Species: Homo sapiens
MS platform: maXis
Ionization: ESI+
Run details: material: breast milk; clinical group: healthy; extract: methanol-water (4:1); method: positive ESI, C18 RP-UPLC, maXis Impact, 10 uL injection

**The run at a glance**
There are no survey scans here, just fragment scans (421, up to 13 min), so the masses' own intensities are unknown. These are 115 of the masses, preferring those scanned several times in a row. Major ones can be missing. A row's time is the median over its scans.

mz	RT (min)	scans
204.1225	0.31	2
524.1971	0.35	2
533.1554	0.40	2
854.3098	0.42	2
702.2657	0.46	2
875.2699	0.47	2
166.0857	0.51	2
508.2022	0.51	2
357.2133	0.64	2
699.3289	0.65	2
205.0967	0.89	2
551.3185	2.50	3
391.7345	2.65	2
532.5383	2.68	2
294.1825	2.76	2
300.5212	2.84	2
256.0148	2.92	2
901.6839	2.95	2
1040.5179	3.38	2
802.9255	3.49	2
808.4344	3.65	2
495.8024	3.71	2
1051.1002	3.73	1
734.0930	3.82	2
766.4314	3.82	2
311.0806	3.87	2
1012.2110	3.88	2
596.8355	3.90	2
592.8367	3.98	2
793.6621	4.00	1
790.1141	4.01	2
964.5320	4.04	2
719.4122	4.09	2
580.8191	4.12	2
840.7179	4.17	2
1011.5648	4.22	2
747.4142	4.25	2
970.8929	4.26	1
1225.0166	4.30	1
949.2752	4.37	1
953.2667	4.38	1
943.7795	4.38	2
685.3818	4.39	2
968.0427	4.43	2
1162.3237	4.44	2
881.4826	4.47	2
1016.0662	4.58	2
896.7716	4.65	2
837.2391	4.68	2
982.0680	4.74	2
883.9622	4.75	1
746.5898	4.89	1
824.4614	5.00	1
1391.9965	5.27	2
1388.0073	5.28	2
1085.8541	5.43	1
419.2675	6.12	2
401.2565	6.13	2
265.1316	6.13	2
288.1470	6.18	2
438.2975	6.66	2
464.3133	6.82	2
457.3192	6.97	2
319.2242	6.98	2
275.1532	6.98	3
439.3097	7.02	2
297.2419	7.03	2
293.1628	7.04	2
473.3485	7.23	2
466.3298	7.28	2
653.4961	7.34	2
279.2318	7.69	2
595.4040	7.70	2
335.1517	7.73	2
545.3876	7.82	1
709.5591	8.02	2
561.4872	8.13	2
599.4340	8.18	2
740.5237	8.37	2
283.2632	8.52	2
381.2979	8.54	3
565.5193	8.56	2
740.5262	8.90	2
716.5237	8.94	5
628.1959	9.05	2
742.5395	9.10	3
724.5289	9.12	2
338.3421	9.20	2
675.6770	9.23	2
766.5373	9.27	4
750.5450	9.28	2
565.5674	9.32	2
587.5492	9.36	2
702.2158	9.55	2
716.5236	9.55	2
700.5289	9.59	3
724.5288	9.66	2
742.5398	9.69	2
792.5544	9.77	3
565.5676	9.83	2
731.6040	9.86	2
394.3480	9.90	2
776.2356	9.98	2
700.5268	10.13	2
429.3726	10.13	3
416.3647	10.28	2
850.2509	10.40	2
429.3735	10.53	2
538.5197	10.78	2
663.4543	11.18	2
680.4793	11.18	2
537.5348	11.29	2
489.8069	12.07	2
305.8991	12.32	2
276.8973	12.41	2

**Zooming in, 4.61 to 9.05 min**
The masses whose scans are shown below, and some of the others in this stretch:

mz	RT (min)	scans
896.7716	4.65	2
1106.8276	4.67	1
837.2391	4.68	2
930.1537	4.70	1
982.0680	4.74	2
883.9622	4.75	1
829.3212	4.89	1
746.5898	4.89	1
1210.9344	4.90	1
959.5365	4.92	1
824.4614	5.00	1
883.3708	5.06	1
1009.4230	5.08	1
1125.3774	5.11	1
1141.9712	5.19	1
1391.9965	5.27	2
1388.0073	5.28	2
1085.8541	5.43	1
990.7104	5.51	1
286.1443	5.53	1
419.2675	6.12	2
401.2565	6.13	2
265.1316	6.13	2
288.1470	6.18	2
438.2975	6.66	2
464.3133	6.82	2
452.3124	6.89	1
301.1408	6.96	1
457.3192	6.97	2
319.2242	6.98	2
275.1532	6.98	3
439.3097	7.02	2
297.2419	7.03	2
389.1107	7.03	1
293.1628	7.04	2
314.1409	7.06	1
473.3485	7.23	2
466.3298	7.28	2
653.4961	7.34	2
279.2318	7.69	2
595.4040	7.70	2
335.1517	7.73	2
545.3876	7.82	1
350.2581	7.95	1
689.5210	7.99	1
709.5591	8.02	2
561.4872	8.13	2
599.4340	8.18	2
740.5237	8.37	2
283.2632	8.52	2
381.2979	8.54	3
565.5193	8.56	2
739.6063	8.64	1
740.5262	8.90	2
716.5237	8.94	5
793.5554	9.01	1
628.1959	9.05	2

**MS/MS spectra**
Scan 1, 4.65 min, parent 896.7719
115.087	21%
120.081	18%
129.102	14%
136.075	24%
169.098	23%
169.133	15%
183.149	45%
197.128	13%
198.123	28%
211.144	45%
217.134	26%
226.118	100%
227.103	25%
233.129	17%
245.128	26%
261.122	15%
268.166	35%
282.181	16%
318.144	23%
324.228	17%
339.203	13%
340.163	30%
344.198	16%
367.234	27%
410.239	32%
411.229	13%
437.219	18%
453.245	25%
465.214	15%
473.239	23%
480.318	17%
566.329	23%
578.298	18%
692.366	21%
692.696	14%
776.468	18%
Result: Fragments with one fitting formula: 120.081 C8H10N+, 115.087 C5H11N2O+.

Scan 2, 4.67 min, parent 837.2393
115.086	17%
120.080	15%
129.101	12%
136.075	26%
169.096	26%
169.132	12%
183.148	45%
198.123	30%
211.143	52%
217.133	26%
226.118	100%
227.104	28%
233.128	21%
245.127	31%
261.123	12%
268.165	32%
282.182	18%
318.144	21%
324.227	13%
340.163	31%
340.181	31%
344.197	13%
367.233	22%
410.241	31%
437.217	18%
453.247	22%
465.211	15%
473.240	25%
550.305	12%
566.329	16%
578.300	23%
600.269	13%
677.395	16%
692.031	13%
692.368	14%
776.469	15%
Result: Fragments with one fitting formula: 120.080 C8H10N+, 115.086 C5H11N2O+.

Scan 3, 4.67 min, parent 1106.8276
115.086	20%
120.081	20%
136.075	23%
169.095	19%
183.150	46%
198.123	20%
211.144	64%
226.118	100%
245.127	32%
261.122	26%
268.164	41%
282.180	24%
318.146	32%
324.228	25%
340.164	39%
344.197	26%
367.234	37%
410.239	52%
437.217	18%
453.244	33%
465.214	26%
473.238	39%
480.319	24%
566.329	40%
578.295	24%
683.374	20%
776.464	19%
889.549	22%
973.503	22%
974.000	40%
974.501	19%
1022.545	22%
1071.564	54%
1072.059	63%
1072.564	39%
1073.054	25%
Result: Fragments with one fitting formula: 120.081 C8H10N+, 115.086 C5H11N2O+.

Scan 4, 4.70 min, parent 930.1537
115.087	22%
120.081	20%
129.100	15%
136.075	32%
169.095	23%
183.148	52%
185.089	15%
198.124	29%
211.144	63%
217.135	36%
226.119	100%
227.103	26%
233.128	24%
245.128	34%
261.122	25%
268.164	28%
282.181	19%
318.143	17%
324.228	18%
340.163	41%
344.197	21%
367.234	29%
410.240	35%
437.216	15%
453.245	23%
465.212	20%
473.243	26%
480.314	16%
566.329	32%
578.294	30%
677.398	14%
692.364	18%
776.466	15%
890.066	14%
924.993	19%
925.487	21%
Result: Fragments with one fitting formula: 120.081 C8H10N+, 115.087 C5H11N2O+.

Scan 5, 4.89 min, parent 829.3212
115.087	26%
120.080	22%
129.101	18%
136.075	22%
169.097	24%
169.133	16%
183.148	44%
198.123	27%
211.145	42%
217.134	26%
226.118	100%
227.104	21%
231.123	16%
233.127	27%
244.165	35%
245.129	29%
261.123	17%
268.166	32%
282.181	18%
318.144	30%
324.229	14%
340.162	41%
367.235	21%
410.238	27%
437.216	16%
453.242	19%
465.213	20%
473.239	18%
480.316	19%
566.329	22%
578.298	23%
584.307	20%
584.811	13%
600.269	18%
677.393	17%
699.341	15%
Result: Fragments with one fitting formula: 120.080 C8H10N+, 115.087 C5H11N2O+.

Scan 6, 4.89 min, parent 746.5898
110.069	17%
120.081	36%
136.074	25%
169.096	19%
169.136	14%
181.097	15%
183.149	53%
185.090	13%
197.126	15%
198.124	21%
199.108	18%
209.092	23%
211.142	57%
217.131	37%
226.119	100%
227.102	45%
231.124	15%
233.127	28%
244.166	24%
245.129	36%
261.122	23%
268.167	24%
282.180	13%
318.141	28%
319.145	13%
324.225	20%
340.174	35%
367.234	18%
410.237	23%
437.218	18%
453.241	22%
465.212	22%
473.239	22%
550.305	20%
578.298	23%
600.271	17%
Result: Fragments with one fitting formula: 120.081 C8H10N+.

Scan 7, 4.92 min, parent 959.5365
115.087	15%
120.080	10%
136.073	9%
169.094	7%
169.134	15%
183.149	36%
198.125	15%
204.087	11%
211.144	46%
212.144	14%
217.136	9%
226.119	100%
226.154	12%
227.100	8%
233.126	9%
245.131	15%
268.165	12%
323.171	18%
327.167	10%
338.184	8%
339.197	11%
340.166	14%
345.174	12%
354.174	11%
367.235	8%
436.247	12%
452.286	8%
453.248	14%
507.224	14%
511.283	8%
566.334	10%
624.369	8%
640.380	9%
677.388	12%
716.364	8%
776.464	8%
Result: Fragments with one fitting formula: 169.134 C9H17N2O+, 120.080 C8H10N+, 115.087 C5H11N2O+.

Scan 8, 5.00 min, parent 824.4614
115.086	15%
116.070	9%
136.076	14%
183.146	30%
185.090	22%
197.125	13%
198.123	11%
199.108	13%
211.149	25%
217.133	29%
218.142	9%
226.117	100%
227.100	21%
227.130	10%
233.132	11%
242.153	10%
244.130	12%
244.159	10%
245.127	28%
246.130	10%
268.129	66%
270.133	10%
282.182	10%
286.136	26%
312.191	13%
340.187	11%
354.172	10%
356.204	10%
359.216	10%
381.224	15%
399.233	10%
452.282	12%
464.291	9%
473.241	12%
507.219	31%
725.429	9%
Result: Fragments with one fitting formula: 136.076 C8H10NO+, 116.070 C5H10NO2+, 115.086 C5H11N2O+.

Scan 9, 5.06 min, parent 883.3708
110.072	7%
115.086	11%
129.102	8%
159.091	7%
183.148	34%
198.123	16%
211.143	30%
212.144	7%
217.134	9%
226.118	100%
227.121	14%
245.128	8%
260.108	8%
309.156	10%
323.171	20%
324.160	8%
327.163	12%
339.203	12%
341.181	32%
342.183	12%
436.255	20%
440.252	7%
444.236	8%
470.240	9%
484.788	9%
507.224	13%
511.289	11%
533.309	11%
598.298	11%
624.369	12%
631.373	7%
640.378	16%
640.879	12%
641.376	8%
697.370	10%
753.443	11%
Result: Fragments with one fitting formula: 159.091 C10H11N2+, 115.086 C5H11N2O+.

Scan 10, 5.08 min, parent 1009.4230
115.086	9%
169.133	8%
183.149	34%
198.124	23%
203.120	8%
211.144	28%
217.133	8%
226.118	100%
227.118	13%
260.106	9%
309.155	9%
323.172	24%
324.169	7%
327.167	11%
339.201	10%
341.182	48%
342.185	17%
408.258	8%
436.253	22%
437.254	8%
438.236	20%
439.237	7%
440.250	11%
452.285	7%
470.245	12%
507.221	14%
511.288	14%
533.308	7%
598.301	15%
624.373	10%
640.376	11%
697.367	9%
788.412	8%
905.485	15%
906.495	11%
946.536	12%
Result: Fragments with one fitting formula: 115.086 C5H11N2O+.

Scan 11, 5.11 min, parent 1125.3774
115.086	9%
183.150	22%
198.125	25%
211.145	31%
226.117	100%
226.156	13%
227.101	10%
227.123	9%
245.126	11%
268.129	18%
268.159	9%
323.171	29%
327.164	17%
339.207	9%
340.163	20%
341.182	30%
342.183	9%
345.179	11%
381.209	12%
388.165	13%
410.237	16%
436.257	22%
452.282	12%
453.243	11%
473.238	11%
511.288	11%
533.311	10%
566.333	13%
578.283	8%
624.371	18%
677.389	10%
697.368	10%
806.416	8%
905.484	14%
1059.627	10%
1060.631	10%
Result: Fragments with one fitting formula: 115.086 C5H11N2O+.

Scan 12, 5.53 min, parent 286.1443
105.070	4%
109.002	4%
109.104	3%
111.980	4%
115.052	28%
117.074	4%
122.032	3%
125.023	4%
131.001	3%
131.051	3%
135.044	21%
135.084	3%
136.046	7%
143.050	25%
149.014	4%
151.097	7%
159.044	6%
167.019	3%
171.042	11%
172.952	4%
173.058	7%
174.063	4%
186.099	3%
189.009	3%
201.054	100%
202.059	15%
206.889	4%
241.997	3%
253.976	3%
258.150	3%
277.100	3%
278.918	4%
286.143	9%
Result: Ion formula C17H20NO3+; adduct and structure open. This scan alone may not settle the call.
Assigned peaks: 105.070: C8H9+; 135.044: C8H7O2+; 143.050: C10H7O+; 159.044: C10H7O2+; 201.054: C12H9O3+ (C5H11N lost); 286.143: precursor

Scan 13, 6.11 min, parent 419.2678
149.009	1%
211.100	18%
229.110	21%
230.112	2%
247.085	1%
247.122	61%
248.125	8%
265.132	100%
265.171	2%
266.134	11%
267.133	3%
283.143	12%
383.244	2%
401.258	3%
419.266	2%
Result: Ranked ion formulas (unconfirmed): C19H39N4O4S+, score 0.09.

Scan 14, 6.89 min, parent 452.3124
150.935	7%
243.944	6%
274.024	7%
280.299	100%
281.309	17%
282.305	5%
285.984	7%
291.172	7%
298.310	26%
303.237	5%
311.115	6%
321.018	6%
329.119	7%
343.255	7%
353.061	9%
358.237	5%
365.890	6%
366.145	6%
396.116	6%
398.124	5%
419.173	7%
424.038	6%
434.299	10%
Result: Ion formula probably C22H47NO6P+. This scan alone may not settle the call.
Assigned peaks: 280.299: C19H38N+; 291.172: C14H28O4P+; 298.310: C19H40NO+; 358.237: C15H37NO6P+ (C7H10 lost)

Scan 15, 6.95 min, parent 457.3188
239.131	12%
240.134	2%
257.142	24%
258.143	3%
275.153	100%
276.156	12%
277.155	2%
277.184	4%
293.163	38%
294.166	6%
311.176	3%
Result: Ranked ion formulas (unconfirmed): C24H46N2O4P+, score 0.40.

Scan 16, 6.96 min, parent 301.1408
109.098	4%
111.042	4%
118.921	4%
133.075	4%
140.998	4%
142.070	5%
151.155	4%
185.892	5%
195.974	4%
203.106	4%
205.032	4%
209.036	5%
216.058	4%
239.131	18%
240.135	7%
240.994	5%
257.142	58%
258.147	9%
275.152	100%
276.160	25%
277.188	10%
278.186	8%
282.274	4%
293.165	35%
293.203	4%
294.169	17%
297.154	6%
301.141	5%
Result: Ion formula C16H22NaO4+; adduct and structure open. Another ion of the same compound would help confirm this. Some main peaks are unassigned, so the spectrum may be mixed.

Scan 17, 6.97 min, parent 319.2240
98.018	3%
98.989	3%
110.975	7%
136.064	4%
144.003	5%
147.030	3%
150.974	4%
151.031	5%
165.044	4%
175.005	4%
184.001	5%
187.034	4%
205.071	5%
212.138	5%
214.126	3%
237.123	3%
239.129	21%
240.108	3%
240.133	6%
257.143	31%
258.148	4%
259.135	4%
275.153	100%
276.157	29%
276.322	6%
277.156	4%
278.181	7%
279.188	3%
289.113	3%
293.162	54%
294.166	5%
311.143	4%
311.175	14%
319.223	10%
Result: Ion formula C18H32NaO3+; adduct and structure open. Another ion of the same compound would help confirm this. Some main peaks are unassigned, so the spectrum may be mixed.

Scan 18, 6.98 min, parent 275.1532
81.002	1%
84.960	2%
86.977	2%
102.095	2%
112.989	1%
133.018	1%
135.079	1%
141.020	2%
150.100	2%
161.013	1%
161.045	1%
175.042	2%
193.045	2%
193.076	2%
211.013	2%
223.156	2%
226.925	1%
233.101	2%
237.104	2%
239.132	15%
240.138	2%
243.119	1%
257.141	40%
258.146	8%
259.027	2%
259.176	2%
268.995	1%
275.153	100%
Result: Neutral losses: H2O to 257.141, 2 H2O to 239.132.

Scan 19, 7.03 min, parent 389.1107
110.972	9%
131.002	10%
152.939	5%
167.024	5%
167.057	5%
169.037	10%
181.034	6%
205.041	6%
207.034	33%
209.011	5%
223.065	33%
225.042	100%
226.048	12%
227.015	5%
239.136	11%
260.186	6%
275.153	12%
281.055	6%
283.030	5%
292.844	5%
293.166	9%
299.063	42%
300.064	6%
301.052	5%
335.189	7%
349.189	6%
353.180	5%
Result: Reads as siloxane background ion.

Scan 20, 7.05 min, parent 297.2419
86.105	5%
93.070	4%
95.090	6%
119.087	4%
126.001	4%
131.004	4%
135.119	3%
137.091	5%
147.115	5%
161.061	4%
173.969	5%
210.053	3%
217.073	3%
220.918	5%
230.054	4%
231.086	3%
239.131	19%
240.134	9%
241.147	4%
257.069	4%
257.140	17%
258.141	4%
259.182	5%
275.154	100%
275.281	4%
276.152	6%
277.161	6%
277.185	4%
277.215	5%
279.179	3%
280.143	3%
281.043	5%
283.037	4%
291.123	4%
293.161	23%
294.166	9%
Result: Ion formula probably C18H33O3+. This scan alone may not settle the call. Some main peaks are unassigned, so the spectrum may be mixed.

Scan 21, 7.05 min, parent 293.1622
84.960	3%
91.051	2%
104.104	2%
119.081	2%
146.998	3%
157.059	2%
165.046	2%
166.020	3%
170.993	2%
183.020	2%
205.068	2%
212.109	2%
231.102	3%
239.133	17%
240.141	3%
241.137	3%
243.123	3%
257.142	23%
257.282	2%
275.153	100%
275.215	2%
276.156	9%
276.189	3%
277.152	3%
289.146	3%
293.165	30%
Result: Ranked ion formulas (unconfirmed): C11H25N4O3S+, score 0.15.

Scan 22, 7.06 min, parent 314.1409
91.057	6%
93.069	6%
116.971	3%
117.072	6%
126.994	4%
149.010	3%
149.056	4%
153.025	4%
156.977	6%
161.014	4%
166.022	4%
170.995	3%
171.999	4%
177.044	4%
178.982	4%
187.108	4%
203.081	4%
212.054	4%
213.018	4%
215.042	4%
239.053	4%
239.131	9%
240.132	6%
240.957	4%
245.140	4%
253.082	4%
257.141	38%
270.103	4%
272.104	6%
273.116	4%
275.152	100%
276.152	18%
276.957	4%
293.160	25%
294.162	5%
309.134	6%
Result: Ion formula probably C18H20NO4+. This scan alone may not settle the call. Some main peaks are unassigned, so the spectrum may be mixed.

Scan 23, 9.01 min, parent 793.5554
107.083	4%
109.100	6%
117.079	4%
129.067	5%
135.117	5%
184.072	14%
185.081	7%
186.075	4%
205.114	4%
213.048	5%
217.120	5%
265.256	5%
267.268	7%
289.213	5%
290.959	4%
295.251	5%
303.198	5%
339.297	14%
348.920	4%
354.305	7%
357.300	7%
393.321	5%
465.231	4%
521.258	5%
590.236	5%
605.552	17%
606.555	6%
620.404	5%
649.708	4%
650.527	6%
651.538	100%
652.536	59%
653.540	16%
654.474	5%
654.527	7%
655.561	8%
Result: Ion formula probably C45H79NO8P+. The selected precursor is its M+1 isotope peak.

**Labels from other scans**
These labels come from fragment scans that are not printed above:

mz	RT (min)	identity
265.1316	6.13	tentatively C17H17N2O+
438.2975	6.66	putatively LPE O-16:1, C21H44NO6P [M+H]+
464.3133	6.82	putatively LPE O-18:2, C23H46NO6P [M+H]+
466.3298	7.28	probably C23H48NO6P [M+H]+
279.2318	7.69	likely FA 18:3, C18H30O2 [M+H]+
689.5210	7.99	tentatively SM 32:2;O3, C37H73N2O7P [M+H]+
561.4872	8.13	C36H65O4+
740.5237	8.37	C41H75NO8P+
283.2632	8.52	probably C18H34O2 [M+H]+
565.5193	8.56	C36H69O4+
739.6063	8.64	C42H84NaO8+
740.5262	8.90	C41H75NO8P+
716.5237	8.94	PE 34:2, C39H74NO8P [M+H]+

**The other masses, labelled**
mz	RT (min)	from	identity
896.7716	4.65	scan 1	unlabelled
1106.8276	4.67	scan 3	unlabelled
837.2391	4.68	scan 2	unlabelled
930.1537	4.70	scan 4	unlabelled
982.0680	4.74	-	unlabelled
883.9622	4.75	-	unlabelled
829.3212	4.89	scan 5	unlabelled
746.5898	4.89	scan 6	unlabelled
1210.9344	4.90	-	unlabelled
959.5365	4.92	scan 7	unlabelled
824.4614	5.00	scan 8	unlabelled
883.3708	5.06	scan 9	unlabelled
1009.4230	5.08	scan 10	unlabelled
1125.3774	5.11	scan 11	unlabelled
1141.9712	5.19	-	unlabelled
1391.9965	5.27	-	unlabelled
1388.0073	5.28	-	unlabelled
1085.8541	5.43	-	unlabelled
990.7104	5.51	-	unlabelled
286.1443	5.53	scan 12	probably C17H20NO3+
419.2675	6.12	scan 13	unlabelled
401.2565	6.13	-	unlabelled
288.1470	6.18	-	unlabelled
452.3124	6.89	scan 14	tentatively C22H47NO6P+
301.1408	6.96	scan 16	probably C16H22NaO4+ (the spectrum may be mixed)
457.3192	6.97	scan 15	unlabelled
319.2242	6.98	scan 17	probably C18H32NaO3+ (the spectrum may be mixed)
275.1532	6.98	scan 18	unlabelled
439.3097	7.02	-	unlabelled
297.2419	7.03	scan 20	tentatively C18H33O3+ (the spectrum may be mixed)
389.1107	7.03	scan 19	probably a siloxane background ion
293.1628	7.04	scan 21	unlabelled
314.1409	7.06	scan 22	tentatively C18H20NO4+ (the spectrum may be mixed)
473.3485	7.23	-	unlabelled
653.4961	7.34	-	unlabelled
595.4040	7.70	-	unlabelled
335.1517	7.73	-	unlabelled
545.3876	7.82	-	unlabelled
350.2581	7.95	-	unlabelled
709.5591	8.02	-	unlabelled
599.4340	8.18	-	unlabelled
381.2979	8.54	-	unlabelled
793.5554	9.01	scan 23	perhaps an isotope peak of C45H79NO8P+
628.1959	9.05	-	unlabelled